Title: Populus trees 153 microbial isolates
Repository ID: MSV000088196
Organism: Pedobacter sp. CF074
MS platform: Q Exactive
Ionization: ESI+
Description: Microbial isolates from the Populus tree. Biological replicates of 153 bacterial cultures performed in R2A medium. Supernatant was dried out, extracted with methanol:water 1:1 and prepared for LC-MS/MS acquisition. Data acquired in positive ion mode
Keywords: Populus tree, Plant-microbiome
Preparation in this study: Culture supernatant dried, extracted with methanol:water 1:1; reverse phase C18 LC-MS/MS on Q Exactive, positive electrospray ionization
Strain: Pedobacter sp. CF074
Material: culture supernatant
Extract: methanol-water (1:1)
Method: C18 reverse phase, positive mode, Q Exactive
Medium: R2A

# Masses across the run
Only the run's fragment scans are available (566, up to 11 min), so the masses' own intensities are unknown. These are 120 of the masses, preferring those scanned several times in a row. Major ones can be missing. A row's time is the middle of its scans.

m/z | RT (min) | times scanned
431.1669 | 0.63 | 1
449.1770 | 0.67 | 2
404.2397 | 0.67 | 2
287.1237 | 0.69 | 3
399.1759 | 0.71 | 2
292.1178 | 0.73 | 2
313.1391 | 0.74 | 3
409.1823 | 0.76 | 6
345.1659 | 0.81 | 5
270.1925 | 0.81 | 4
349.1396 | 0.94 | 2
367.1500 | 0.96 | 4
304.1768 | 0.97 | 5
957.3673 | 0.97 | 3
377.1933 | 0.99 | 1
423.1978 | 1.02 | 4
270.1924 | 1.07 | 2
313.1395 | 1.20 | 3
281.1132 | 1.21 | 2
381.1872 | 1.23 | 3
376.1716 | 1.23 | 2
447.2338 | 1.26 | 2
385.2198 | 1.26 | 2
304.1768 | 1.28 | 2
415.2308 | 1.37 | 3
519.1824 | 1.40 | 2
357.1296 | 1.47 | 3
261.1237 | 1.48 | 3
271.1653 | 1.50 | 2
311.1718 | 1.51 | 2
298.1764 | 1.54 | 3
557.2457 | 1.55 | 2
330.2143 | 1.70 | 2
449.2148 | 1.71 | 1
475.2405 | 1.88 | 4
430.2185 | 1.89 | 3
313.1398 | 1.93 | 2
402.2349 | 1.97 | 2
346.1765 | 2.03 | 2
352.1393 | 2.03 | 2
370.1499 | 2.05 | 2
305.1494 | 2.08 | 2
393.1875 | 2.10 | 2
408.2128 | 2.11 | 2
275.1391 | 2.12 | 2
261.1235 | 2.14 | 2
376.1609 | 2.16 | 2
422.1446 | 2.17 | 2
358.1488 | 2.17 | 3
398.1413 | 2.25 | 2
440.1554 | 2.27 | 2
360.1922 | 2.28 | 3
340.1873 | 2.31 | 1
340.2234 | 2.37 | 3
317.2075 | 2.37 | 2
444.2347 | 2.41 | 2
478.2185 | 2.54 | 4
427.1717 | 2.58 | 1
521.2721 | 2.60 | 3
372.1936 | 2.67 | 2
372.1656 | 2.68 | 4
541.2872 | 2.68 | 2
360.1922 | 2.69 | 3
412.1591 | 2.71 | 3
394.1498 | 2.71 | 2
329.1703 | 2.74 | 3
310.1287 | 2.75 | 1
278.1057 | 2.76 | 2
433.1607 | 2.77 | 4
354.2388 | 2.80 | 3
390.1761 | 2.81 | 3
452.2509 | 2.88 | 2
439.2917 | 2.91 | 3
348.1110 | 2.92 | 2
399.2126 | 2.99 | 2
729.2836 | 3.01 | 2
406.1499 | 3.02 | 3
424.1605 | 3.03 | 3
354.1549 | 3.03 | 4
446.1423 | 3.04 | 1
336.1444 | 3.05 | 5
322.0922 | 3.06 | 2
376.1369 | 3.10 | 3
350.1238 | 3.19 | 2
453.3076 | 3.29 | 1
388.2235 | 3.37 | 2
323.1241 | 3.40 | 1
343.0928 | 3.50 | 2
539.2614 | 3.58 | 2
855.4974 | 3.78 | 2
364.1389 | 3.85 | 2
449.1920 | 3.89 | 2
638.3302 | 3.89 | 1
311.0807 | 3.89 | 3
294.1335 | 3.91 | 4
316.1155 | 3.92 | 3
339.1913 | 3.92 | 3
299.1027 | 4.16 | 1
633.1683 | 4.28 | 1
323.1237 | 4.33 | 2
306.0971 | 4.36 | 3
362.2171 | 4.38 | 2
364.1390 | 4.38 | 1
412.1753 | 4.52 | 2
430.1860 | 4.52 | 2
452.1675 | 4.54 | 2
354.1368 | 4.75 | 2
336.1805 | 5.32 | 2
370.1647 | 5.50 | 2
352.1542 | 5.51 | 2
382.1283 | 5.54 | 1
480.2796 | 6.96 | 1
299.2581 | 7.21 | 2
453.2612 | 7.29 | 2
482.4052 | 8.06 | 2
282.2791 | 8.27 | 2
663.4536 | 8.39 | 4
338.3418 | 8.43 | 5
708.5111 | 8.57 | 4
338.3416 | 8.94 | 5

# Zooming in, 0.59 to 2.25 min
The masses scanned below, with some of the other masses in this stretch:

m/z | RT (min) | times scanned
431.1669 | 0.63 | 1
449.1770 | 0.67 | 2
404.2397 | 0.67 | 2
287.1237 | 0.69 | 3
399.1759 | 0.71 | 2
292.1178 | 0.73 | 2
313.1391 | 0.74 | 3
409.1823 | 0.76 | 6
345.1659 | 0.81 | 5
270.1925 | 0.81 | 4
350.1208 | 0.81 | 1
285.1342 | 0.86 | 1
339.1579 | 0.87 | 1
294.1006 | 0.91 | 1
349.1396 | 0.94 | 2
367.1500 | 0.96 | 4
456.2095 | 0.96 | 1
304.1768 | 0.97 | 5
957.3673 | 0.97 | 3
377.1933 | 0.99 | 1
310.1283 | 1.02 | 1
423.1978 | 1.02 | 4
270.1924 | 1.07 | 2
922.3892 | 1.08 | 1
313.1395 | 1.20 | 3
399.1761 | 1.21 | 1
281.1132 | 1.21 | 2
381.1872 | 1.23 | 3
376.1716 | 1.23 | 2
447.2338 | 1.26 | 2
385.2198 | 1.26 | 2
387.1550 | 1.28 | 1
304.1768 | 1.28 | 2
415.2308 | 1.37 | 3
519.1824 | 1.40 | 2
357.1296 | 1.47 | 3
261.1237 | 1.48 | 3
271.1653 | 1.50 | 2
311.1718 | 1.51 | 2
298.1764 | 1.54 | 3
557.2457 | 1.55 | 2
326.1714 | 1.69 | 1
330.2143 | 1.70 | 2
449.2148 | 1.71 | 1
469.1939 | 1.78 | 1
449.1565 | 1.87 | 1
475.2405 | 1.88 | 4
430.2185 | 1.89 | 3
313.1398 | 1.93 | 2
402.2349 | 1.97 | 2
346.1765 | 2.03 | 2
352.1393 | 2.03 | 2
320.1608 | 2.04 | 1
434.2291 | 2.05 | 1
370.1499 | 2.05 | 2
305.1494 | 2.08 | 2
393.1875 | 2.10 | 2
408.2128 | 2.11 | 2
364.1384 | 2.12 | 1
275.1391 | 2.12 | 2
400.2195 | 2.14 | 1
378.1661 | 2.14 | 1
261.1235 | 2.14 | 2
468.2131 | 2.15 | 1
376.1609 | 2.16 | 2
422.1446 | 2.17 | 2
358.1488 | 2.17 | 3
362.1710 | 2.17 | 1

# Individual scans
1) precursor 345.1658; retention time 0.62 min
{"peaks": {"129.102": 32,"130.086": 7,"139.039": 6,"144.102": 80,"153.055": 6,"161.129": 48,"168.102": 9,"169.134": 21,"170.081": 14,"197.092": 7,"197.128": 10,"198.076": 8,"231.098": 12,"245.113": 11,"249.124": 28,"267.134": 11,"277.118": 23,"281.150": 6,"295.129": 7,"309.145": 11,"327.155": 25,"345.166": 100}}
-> Composition C15H25N2O7+; not identified further.
Assigned peaks:
- 129.102 C6H13N2O+
- 130.086 C6H12NO2+
- 139.039 C7H7O3+
- 144.102 C7H14NO2+
- 153.055 C8H9O3+ loss of C7H16N2O4
- 161.129 C7H17N2O2+ loss of C8H8O5
- 168.102 C9H14NO2+ loss of C6H11NO5
- 169.134 C9H17N2O+ loss of C6H8O6
- 170.081 C8H12NO3+ loss of C7H13NO4
- 197.092 C9H13N2O3+ loss of C6H12O4
- 197.128 C10H17N2O2+ loss of C5H8O5
- 198.076 C9H12NO4+ loss of C6H13NO3
- 231.098 C9H15N2O5+ loss of C6H10O2
- 245.113 C10H17N2O5+ loss of C5H8O2
- 249.124 C13H17N2O3+
- 267.134 C13H19N2O4+ loss of C2H6O3
- 277.118 C14H17N2O4+
- 281.150 C14H21N2O4+ loss of CH2O2 + H2O
- 295.129 C14H19N2O5+
- 309.145 C15H21N2O5+ loss of 2 H2O
- 327.155 C15H23N2O6+ loss of H2O
- 345.166 precursor

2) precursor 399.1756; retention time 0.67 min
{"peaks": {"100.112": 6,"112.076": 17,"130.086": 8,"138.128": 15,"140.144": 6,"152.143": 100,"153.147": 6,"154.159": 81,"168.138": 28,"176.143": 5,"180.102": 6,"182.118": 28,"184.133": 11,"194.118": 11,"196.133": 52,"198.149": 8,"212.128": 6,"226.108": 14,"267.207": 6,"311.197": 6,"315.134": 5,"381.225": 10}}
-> Ion formula probably C18H27N2O8+.
Assigned peaks:
- 100.112 C6H14N+
- 112.076 C6H10NO+
- 130.086 C6H12NO2+
- 138.128 C9H16N+
- 140.144 C9H18N+
- 152.143 C10H18N+
- 154.159 C10H20N+
- 168.138 C10H18NO+
- 176.143 C12H18N+
- 180.102 C10H14NO2+
- 182.118 C10H16NO2+
- 184.133 C10H18NO2+
- 194.118 C11H16NO2+
- 196.133 C11H18NO2+
- 198.149 C11H20NO2+
- 212.128 C11H18NO3+ loss of C7H9NO5
- 226.108 C11H16NO4+ loss of C7H11NO4
- 267.207 C15H27N2O2+ loss of C3O6
- 311.197 C16H27N2O4+ loss of C2O4
- 315.134 C17H19N2O4+

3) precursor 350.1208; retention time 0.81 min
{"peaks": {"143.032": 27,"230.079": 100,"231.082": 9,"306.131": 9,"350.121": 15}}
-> Ion C15H21NNaO7+, likely [M+Na]+ of C15H21NO7; structure open. Class: Carboxylic acids and derivatives.
Ranked candidates for C15H21NO7 [M+Na]+:
- 15% O=CC(NC(Cc1ccccc1)C(=O)O)C(O)C(O)C(O)CO
- 85% none of these
Assigned peaks:
- 143.032 C4H8NaO4+
- 230.079 C11H13NNaO3+ loss of C4H8O4
- 306.131 C14H21NNaO5+ loss of CO2
- 350.121 precursor

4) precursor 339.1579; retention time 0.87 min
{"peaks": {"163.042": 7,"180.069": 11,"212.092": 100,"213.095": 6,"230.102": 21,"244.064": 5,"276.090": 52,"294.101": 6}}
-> Ranked ion formulas (unconfirmed): C13H27N2O6S+ 0.23. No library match.

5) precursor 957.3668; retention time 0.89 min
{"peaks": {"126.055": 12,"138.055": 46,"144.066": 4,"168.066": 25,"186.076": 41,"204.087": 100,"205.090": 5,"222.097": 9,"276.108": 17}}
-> Composition C38H61N4O24+; not identified further. Class: Organooxygen compounds.
Ranked candidates:
- 27% CC(=O)NC1C(OC2C(CO)OC(OC3C(CO)OC(OC4C5COC(O5)C(NC(C)=O)C4OC(C)C(=O)O)C(NC(C)=O)C3O)C(NC(C)=O)C2OC(C)C(=O)O)OC(CO)C(O)C1O as [M+H]+
- 11% opyranose, CC(=O)NC1C(OC2C(CO)OC(OC3C(CO)OC(OC4C(CO)OC(O)C(NC(C)=O)C4OC(C)C(=O)O)C(NC(C)=O)C3O)C(NC(C)=O)C2OC(C)C(=O)O)OC(CO)C(O)C1O as [M+H-H2O]+
- 8% CC(=O)NC1C(O)OC(CO)C(OC2OC(CO)C(OC3OC(CO)C(OC4OC(CO)C(O)C(OC(C)C(=O)O)C4NC(C)=O)C(O)C3NC(C)=O)C(OC(C)C(=O)O)C2NC(C)=O)C1O as [M+H-H2O]+
- 54% none of these
Assigned peaks:
- 126.055 C6H8NO2+
- 138.055 C7H8NO2+
- 144.066 C6H10NO3+
- 168.066 C8H10NO3+
- 186.076 C8H12NO4+
- 204.087 C8H14NO5+
- 222.097 C8H16NO6+
- 276.108 C11H18NO7+

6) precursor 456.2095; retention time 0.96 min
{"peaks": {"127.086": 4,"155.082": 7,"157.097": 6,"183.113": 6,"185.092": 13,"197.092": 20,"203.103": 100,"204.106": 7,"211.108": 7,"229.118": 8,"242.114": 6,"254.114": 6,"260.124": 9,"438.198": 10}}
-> Ion C19H30N5O8+, likely [M+H]+ of C19H29N5O8; structure open.
Assigned peaks:
- 127.086 C6H11N2O+
- 155.082 C7H11N2O2+
- 157.097 C7H13N2O2+
- 183.113 C9H15N2O2+
- 185.092 C8H13N2O3+
- 197.092 C9H13N2O3+
- 203.103 C8H15N2O4+
- 211.108 C10H15N2O3+
- 229.118 C10H17N2O4+
- 242.114 C10H16N3O4+
- 254.114 C11H16N3O4+
- 260.124 C10H18N3O5+ loss of C9H12N2O3
- 438.198 C19H28N5O7+ loss of H2O

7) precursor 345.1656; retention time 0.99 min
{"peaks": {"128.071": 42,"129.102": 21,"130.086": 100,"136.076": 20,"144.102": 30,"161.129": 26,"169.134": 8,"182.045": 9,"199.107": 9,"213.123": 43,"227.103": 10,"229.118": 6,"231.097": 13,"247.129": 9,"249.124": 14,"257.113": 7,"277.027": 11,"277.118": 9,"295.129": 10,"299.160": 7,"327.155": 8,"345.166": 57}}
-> Comes out with scan 3, and together they fit one molecule, C15H21NO7, as [M+Na]+ there and [M+NH4]+ here. So this ion is probably C15H25N2O7+.
Assigned peaks:
- 128.071 C6H10NO2+
- 129.102 C6H13N2O+
- 130.086 C6H12NO2+
- 136.076 C8H10NO+
- 144.102 C7H14NO2+
- 161.129 C7H17N2O2+ loss of C8H8O5
- 169.134 C9H17N2O+ loss of C6H8O6
- 182.045 C8H8NO4+ loss of C7H17NO3
- 199.107 C9H15N2O3+ loss of C6H10O4
- 213.123 C10H17N2O3+ loss of C5H8O4
- 227.103 C10H15N2O4+ loss of C5H10O3
- 229.118 C10H17N2O4+ loss of C5H8O3
- 231.097 C9H15N2O5+ loss of C6H10O2
- 247.129 C10H19N2O5+ loss of C5H6O2
- 249.124 C13H17N2O3+
- 257.113 C11H17N2O5+ loss of C4H8O2
- 277.118 C14H17N2O4+
- 295.129 C14H19N2O5+
- 299.160 C14H23N2O5+ loss of CH2O2
- 327.155 C15H23N2O6+ loss of H2O
- 345.166 precursor

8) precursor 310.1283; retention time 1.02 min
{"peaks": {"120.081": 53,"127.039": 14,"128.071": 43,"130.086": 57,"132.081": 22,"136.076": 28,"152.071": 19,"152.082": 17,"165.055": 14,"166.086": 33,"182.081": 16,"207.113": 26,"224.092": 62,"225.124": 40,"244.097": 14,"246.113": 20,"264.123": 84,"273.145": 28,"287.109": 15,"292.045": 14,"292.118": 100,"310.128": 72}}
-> Composition C15H20NO6+; not identified further.
Assigned peaks:
- 127.039 C6H7O3+ loss of C9H13NO3
- 128.071 C6H10NO2+ loss of C9H10O4
- 130.086 C6H12NO2+ loss of C9H8O4
- 132.081 C9H10N+ loss of C6H10O6
- 136.076 C8H10NO+ loss of C7H10O5
- 152.071 C8H10NO2+ loss of C7H10O4
- 165.055 C9H9O3+ loss of C6H11NO3
- 166.086 C9H12NO2+ loss of C6H8O4
- 182.081 C9H12NO3+ loss of C6H8O3
- 224.092 C11H14NO4+ loss of C4H6O2
- 244.097 C14H14NO3+
- 246.113 C14H16NO3+ loss of CH2O2 + H2O
- 264.123 C14H18NO4+ loss of CH2O2
- 292.118 C15H18NO5+ loss of H2O
- 310.128 precursor

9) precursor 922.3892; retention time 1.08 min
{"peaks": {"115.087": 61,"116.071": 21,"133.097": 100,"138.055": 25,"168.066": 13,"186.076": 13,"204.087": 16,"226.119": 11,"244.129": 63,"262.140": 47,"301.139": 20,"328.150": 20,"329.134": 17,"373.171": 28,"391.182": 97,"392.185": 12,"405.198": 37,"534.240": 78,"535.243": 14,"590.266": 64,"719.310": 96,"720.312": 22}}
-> Ion C37H60N7O20+, likely [M+H]+ of C37H59N7O20; structure open. Class: Carboxylic acids and derivatives.
Assigned peaks:
- 115.087 C5H11N2O+
- 116.071 C5H10NO2+
- 133.097 C5H13N2O2+
- 138.055 C7H8NO2+
- 168.066 C8H10NO3+
- 186.076 C8H12NO4+
- 204.087 C8H14NO5+
- 226.119 C10H16N3O3+
- 244.129 C10H18N3O4+
- 262.140 C10H20N3O5+
- 301.139 C13H21N2O6+
- 328.150 C14H22N3O6+
- 329.134 C14H21N2O7+
- 719.310 C29H47N6O15+

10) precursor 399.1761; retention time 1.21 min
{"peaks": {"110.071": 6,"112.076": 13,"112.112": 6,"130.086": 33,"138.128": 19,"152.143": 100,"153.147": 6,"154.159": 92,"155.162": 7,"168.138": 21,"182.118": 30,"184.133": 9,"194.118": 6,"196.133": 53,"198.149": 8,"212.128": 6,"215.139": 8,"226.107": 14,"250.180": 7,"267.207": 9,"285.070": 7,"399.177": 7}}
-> Ion formula probably C18H27N2O8+.
Assigned peaks:
- 112.076 C6H10NO+
- 112.112 C7H14N+
- 130.086 C6H12NO2+
- 138.128 C9H16N+
- 152.143 C10H18N+
- 154.159 C10H20N+
- 168.138 C10H18NO+
- 182.118 C10H16NO2+
- 184.133 C10H18NO2+
- 194.118 C11H16NO2+
- 196.133 C11H18NO2+
- 198.149 C11H20NO2+
- 212.128 C11H18NO3+ loss of C7H9NO5
- 215.139 C10H19N2O3+ loss of C8H8O5
- 226.107 C11H16NO4+ loss of C7H11NO4
- 250.180 C15H24NO2+ loss of C3H3NO6
- 267.207 C15H27N2O2+ loss of C3O6
- 399.177 precursor

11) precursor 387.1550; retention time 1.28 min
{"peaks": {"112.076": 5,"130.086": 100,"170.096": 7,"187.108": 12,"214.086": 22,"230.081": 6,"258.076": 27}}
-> Ion formula probably C20H23N2O6+.
Assigned peaks:
- 112.076 C6H10NO+
- 130.086 C6H12NO2+
- 170.096 C12H12N+
- 187.108 C8H15N2O3+
- 214.086 C13H12NO2+ loss of C7H11NO4
- 230.081 C13H12NO3+ loss of C7H11NO3
- 258.076 C14H12NO4+ loss of C6H11NO2

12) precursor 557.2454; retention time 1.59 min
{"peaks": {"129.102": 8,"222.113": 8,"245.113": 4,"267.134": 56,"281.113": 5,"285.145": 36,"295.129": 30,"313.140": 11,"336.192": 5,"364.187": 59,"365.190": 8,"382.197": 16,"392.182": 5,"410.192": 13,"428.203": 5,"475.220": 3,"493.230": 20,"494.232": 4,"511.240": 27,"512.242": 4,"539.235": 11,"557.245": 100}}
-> Ion formula probably C24H37N4O11+.
Assigned peaks:
- 129.102 C6H13N2O+
- 222.113 C12H16NO3+
- 245.113 C10H17N2O5+
- 267.134 C13H19N2O4+
- 281.113 C13H17N2O5+
- 285.145 C13H21N2O5+
- 295.129 C14H19N2O5+
- 313.140 C14H21N2O6+
- 336.192 C17H26N3O4+
- 364.187 C18H26N3O5+ loss of C6H11NO6
- 382.197 C18H28N3O6+ loss of C6H9NO5
- 392.182 C19H26N3O6+ loss of C5H11NO5
- 410.192 C19H28N3O7+ loss of C5H9NO4
- 428.203 C19H30N3O8+ loss of C5H7NO3
- 475.220 C23H31N4O7+
- 493.230 C23H33N4O8+ loss of CH2O2 + H2O
- 511.240 C23H35N4O9+ loss of CH2O2
- 539.235 C24H35N4O10+ loss of H2O
- 557.245 precursor

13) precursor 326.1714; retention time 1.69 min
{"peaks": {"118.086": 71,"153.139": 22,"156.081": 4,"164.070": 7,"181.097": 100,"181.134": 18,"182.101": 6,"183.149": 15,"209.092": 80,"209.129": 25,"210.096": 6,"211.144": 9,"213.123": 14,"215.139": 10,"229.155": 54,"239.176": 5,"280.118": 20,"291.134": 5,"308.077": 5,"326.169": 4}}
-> Ion C15H24N3O5+, likely [M+H]+ of C15H23N3O5; structure open.
Assigned peaks:
- 118.086 C5H12NO2+
- 153.139 C9H17N2+ loss of C6H7NO5
- 156.081 C11H10N+
- 164.070 C9H10NO2+ loss of C6H14N2O3
- 181.097 C9H13N2O2+ loss of C6H11NO3
- 181.134 C10H17N2O+ loss of C5H7NO4
- 183.149 C10H19N2O+ loss of C5H5NO4
- 209.092 C10H13N2O3+ loss of C5H11NO2
- 209.129 C11H17N2O2+ loss of C4H7NO3
- 211.144 C11H19N2O2+ loss of C4H5NO3
- 213.123 C10H17N2O3+ loss of C5H7NO2
- 215.139 C10H19N2O3+ loss of C5H5NO2
- 229.155 C11H21N2O3+ loss of C4H3NO2
- 239.176 C13H23N2O2+ loss of C2HNO3
- 280.118 C14H18NO5+ loss of CH6N2
- 291.134 C15H19N2O4+ loss of H2O + NH3
- 326.169 precursor

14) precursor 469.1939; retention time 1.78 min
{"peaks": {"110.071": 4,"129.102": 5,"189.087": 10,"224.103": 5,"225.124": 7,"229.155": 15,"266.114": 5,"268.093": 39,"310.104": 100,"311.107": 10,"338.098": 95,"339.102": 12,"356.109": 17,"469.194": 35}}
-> Ranked ion formulas (unconfirmed): C21H33N4O4S2+ 0.09. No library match.

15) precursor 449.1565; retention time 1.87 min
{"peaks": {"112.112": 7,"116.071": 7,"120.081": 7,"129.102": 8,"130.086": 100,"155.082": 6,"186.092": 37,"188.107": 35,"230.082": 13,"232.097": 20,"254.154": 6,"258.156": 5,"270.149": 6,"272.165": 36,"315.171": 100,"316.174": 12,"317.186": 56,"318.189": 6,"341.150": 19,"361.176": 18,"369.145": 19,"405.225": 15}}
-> Ranked ion formulas (unconfirmed): C22H29N2O4S2+ 0.58; C21H25N2O9+ 0.18. The first would be C22H28N2O4S2 as [M+H]+. Under C22H29N2O4S2+: assigned ions: 369.145 C21H25N2S2+, 361.176 C20H29N2S2+, 341.150 C19H21N2O4+, 317.186 C18H25N2O3+, 315.171 C18H23N2O3+, 272.165 C17H22NO2+, 270.149 C17H20NO2+, 254.154 C17H20NO+, 232.097 C13H14NO3+, 230.082 C13H12NO3+, 188.107 C12H14NO+, 186.092 C12H12NO+, 155.082 C7H11N2O2+, 130.086 C6H12NO2+, 129.102 C6H13N2O+, 116.071 C5H10NO2+, 112.112 C7H14N+. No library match.

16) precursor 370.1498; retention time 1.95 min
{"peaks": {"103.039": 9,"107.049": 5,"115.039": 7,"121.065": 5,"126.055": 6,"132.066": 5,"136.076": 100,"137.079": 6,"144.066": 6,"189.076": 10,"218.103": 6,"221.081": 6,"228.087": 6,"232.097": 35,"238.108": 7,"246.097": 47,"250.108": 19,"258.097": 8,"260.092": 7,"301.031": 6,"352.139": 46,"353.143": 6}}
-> Composition C17H24NO8+; not identified further.
Assigned peaks:
- 103.039 C4H7O3+
- 107.049 C7H7O+
- 115.039 C5H7O3+
- 121.065 C8H9O+
- 126.055 C6H8NO2+
- 132.066 C5H10NO3+
- 136.076 C8H10NO+
- 144.066 C6H10NO3+
- 189.076 C8H13O5+ loss of C9H11NO3
- 218.103 C9H16NO5+ loss of C8H8O3
- 221.081 C12H13O4+ loss of C5H11NO4
- 228.087 C10H14NO5+ loss of C7H10O3
- 232.097 C13H14NO3+ loss of C4H10O5
- 238.108 C12H16NO4+ loss of C5H8O4
- 246.097 C10H16NO6+ loss of C7H8O2
- 250.108 C13H16NO4+ loss of C4H8O4
- 258.097 C11H16NO6+ loss of C6H8O2
- 260.092 C14H14NO4+
- 352.139 C17H22NO7+ loss of H2O

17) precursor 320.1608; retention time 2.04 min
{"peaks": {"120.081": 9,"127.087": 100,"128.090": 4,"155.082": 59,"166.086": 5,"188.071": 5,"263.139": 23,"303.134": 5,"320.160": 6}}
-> Composition C16H22N3O4+; not identified further. Class: Polypeptides.
Assigned peaks:
- 127.087 C6H11N2O+ loss of C10H11NO3
- 155.082 C7H11N2O2+ loss of C9H11NO2
- 166.086 C9H12NO2+ loss of C7H10N2O2
- 188.071 C11H10NO2+ loss of C5H12N2O2
- 263.139 C14H19N2O3+ loss of C2H3NO
- 303.134 C16H19N2O4+ loss of NH3
- 320.160 precursor

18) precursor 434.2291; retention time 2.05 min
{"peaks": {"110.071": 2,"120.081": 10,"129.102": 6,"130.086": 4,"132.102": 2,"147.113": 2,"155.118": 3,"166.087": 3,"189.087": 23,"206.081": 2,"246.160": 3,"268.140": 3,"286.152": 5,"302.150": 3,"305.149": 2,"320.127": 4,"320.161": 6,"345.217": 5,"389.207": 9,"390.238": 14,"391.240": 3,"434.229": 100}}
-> Ion formula probably C22H32N3O6+.
Assigned peaks:
- 110.071 C5H8N3+
- 129.102 C6H13N2O+
- 130.086 C6H12NO2+
- 132.102 C6H14NO2+
- 147.113 C6H15N2O2+
- 155.118 C8H15N2O+
- 166.087 C9H12NO2+
- 189.087 C7H13N2O4+
- 206.081 C11H12NO3+
- 246.160 C14H20N3O+ loss of C8H12O5
- 286.152 C13H22N2O5+•
- 302.150 C16H20N3O3+ loss of C6H12O3
- 305.149 C16H21N2O4+ loss of C6H11NO2
- 320.127 C20H18NO3+
- 320.161 C16H22N3O4+ loss of C6H10O2
- 345.217 C20H29N2O3+ loss of C2H3NO3
- 389.207 C21H29N2O5+ loss of CH3NO
- 390.238 C21H32N3O4+ loss of CO2
- 434.229 precursor

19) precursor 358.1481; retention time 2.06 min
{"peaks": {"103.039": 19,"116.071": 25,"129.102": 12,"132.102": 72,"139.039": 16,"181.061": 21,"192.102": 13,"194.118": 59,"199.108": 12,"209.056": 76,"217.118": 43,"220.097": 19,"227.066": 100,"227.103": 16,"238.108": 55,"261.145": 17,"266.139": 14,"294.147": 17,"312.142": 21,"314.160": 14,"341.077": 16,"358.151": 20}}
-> Ion formula probably C16H24NO8+.

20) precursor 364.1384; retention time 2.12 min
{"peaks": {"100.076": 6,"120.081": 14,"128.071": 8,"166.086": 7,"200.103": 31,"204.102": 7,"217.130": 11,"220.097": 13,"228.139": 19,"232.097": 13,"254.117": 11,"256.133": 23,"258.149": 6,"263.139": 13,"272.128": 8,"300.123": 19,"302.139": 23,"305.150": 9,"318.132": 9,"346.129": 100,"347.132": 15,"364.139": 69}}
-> Ion formula probably C18H22NO7+.
Assigned peaks:
- 100.076 C5H10NO+
- 128.071 C6H10NO2+
- 166.086 C9H12NO2+ loss of C9H10O5
- 204.102 C12H14NO2+ loss of C6H8O5
- 220.097 C12H14NO3+ loss of C6H8O4
- 228.139 C15H18NO+ loss of C3H4O6
- 232.097 C13H14NO3+ loss of C5H8O4
- 254.117 C16H16NO2+ loss of C2H6O5
- 256.133 C16H18NO2+ loss of C2H4O5
- 258.149 C16H20NO2+ loss of C2H2O5
- 272.128 C16H18NO3+ loss of C2H4O4
- 300.123 C17H18NO4+ loss of CH2O2 + H2O
- 302.139 C17H20NO4+ loss of CH2O3
- 346.129 C18H20NO6+ loss of H2O
- 364.139 precursor

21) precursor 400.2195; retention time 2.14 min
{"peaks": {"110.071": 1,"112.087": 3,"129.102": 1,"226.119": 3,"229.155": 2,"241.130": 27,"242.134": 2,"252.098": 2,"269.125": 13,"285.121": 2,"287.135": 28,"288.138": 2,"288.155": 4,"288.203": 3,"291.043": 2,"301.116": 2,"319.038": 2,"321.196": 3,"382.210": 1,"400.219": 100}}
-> Ion formula probably C17H30N5O6+. This ion alone may not settle the call.
Assigned peaks:
- 110.071 C5H8N3+
- 112.087 C5H10N3+
- 129.102 C6H13N2O+
- 226.119 C10H16N3O3+ loss of C7H14N2O3
- 229.155 C11H21N2O3+ loss of C6H9N3O3
- 241.130 C10H17N4O3+ loss of C7H13NO3
- 252.098 C11H14N3O4+ loss of C6H16N2O2
- 269.125 C11H17N4O4+ loss of C6H13NO2
- 287.135 C11H19N4O5+ loss of C6H11NO
- 288.155 C12H22N3O5+ loss of C5H8N2O
- 288.203 C12H26N5O3+ loss of C5H4O3
- 400.219 precursor

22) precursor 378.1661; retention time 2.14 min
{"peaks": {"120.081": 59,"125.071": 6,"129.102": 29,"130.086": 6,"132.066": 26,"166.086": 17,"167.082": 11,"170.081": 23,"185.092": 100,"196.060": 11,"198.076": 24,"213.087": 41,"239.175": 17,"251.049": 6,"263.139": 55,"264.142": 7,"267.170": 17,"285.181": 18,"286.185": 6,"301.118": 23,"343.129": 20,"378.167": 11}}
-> Tentatively Asp-Pro-Phe, NC(CC(=O)O)C(=O)N1CCCC1C(=O)NC(Cc1ccccc1)C(=O)O or a related isomer (C18H23N3O6, [M+H]+).
Ranked candidates for C18H23N3O6 [M+H]+:
- 27% Asp-Pro-Phe, NC(CC(=O)O)C(=O)N1CCCC1C(=O)NC(Cc1ccccc1)C(=O)O
- 73% none of these
Assigned peaks:
- 125.071 C6H9N2O+
- 129.102 C6H13N2O+
- 130.086 C6H12NO2+
- 132.066 C5H10NO3+
- 166.086 C9H12NO2+
- 167.082 C8H11N2O2+
- 170.081 C8H12NO3+
- 185.092 C8H13N2O3+ loss of C10H11NO3
- 196.060 C9H10NO4+ loss of C9H14N2O2
- 198.076 C9H12NO4+ loss of C9H12N2O2
- 213.087 C9H13N2O4+ loss of C9H11NO2
- 263.139 C14H19N2O3+ loss of C4H5NO3
- 301.118 C16H17N2O4+ loss of C2H7NO2
- 343.129 C18H19N2O5+ loss of H2O + NH3
- 378.167 precursor

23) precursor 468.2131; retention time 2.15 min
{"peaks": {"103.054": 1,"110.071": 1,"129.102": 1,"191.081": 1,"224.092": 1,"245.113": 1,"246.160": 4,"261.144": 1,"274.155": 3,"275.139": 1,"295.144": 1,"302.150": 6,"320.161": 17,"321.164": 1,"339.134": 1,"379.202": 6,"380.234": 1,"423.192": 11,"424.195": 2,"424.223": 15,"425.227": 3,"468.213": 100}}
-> Precursor loses CO2 to 424.223, CH3NO to 423.192. Ranked ion formulas (unconfirmed): C25H30N3O6+ 0.63. The first would be C25H29N3O6 as [M+H]+. Under C25H30N3O6+: fragments: 424.223 C24H30N3O4+, 423.192 C24H27N2O5+, 380.234 C23H30N3O2+, 379.202 C23H27N2O3+, 339.134 C19H19N2O4+, 320.161 C16H22N3O4+, 302.150 C16H20N3O3+, 295.144 C18H19N2O2+, 275.139 C15H19N2O3+, 274.155 C15H20N3O2+, 261.144 C11H21N2O5+, 246.160 C14H20N3O+, 245.113 C10H17N2O5+, 224.092 C11H14NO4+, 191.081 C10H11N2O2+, 129.102 C6H13N2O+, 110.071 C5H8N3+, 103.054 C8H7+. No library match.

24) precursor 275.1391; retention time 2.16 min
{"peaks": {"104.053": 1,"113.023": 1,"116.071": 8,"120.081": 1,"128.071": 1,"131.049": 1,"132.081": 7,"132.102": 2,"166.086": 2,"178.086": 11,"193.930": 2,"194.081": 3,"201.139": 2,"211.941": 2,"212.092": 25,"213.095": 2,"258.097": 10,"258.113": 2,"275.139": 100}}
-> Ion formula probably C15H19N2O3+. This scan alone may not settle the call.

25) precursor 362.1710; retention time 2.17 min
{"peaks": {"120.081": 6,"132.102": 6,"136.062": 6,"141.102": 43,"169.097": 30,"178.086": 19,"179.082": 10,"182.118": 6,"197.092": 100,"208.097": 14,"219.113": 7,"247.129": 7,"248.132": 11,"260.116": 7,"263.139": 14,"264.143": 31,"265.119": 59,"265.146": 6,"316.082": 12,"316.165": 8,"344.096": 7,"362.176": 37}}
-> Ion C18H24N3O5+, likely [M+H]+ of C18H23N3O5; structure open.
Assigned peaks:
- 132.102 C6H14NO2+
- 141.102 C7H13N2O+
- 169.097 C8H13N2O2+ loss of C10H11NO3
- 178.086 C10H12NO2+ loss of C8H12N2O3
- 179.082 C9H11N2O2+ loss of C9H13NO3
- 182.118 C10H16NO2+ loss of C8H8N2O3
- 197.092 C9H13N2O3+ loss of C9H11NO2
- 208.097 C11H14NO3+ loss of C7H10N2O2
- 219.113 C12H15N2O2+ loss of C6H9NO3
- 247.129 C10H19N2O5+ loss of C8H5N
- 263.139 C14H19N2O3+ loss of C4H5NO2
- 265.119 C13H17N2O4+ loss of C5H7NO
- 316.165 C17H22N3O3+ loss of CH2O2
- 362.176 precursor

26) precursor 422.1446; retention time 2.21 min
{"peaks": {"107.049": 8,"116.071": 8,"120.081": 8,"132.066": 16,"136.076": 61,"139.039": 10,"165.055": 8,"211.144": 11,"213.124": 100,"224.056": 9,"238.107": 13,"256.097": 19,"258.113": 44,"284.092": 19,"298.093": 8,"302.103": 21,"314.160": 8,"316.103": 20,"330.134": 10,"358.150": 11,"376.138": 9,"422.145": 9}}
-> Ion formula probably C20H24NO9+. This ion alone may not settle the call.
Assigned peaks:
- 107.049 C7H7O+
- 116.071 C5H10NO2+
- 132.066 C5H10NO3+
- 136.076 C8H10NO+
- 139.039 C7H7O3+
- 165.055 C9H9O3+
- 224.056 C10H10NO5+ loss of C10H14O4
- 238.107 C12H16NO4+ loss of C8H8O5
- 256.097 C15H14NO3+ loss of C5H10O6
- 258.113 C15H16NO3+ loss of C5H8O6
- 284.092 C16H14NO4+ loss of C4H10O5
- 298.093 C13H16NO7+ loss of C7H8O2
- 302.103 C16H16NO5+ loss of C4H8O4
- 316.103 C13H18NO8+ loss of C7H6O
- 330.134 C18H20NO5+ loss of C2H4O4
- 376.138 C19H22NO7+ loss of CH2O2
- 422.145 precursor

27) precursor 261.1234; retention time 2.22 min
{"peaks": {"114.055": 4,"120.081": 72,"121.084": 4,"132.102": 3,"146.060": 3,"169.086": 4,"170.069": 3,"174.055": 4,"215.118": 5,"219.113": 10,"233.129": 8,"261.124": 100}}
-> Formula C14H16N2O3, ion [M+H]+. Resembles cyclo(Phe-4-Hyp) (O=C1NC(Cc2ccccc2)C(=O)N2CC(O)CC12) but not peak for peak; possibly an isomer. Belongs to Organic acids and derivatives > Carboxylic acids and derivatives.
Assigned peaks:
- 114.055 C5H8NO2+ loss of C9H9NO
- 215.118 C13H15N2O+ loss of CH2O2
- 233.129 C13H17N2O2+ loss of CO
- 261.124 precursor

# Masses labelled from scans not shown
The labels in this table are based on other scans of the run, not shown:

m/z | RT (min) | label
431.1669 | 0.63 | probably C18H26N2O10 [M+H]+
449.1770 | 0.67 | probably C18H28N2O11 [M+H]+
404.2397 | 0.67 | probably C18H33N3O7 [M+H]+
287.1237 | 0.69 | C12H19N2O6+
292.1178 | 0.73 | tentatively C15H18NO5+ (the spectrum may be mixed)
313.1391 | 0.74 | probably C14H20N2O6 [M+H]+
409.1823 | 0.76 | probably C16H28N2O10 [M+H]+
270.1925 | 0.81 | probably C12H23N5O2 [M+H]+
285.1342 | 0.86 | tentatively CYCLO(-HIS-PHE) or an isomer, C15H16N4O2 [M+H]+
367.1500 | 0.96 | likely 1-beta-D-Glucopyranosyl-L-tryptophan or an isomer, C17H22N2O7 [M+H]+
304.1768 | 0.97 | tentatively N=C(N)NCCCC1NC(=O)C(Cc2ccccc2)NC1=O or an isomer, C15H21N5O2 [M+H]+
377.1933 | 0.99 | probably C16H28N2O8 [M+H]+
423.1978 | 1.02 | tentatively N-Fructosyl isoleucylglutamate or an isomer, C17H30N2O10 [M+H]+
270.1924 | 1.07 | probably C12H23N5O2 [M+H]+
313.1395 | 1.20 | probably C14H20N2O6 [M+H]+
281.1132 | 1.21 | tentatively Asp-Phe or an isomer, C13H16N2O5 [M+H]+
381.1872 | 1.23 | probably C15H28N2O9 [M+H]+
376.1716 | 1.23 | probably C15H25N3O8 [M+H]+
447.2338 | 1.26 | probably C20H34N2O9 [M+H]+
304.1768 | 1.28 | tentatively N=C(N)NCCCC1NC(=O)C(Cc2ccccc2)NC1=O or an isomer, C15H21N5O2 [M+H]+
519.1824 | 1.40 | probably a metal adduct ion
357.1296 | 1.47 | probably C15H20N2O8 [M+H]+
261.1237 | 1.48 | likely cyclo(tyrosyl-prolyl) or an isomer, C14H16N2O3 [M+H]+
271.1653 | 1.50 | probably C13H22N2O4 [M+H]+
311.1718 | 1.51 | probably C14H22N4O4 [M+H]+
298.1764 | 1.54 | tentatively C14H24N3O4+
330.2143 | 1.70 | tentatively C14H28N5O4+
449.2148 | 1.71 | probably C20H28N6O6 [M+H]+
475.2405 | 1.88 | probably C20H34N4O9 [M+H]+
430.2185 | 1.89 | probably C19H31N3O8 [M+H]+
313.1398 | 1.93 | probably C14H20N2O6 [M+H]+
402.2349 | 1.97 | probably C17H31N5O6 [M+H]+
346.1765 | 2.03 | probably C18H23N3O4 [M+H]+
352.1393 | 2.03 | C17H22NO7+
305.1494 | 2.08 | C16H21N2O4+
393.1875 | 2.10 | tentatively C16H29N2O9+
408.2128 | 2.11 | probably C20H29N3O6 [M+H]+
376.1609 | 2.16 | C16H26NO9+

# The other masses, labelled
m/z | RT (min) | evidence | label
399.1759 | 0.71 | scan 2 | tentatively C18H27N2O8+
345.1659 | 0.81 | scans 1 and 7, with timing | probably [M+NH4]+ of the molecule that gives 350.1208 (C15H21NO7)
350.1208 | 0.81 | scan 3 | probably C15H21NO7 [M+Na]+
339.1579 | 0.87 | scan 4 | unassigned
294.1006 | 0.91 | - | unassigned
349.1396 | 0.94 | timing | probably [M+H-H2O]+ of the molecule that gives 367.1500 (likely 1-beta-D-Glucopyranosyl-L-tryptophan or an isomer)
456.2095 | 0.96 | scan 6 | probably C19H29N5O8 [M+H]+
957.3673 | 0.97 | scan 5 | C38H61N4O24+
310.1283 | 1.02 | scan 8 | C15H20NO6+
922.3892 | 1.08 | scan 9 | probably C37H59N7O20 [M+H]+
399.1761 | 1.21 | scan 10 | tentatively C18H27N2O8+
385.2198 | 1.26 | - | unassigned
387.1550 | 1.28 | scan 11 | tentatively C20H23N2O6+
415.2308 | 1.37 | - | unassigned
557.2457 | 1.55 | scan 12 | tentatively C24H37N4O11+
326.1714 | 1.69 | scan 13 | probably C15H23N3O5 [M+H]+
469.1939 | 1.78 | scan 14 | unassigned
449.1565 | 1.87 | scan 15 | unassigned
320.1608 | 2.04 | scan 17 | C16H22N3O4+
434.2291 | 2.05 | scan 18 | tentatively C22H32N3O6+
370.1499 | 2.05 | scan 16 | C17H24NO8+
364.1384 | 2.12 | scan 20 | tentatively C18H22NO7+
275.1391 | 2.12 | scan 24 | tentatively C15H19N2O3+
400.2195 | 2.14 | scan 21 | tentatively C17H30N5O6+
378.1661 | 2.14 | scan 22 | tentatively Asp-Pro-Phe or an isomer, C18H23N3O6 [M+H]+
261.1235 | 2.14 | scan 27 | tentatively cyclo(Phe-4-Hyp) or an isomer, C14H16N2O3 [M+H]+
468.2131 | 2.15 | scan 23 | unassigned
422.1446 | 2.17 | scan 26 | tentatively C20H24NO9+
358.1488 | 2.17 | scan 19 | tentatively C16H24NO8+
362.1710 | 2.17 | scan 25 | probably C18H23N3O5 [M+H]+

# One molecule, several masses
- At 0.81 min, 2 masses probably come from one molecule, C15H21NO7: 350.1208 [M+Na]+ and 345.1659 [M+NH4]+.
- At 0.96 min, 2 masses probably come from one molecule, likely 1-beta-D-Glucopyranosyl-L-tryptophan or an isomer (C17H22N2O7): 367.1500 [M+H]+ and 349.1396 [M+H-H2O]+.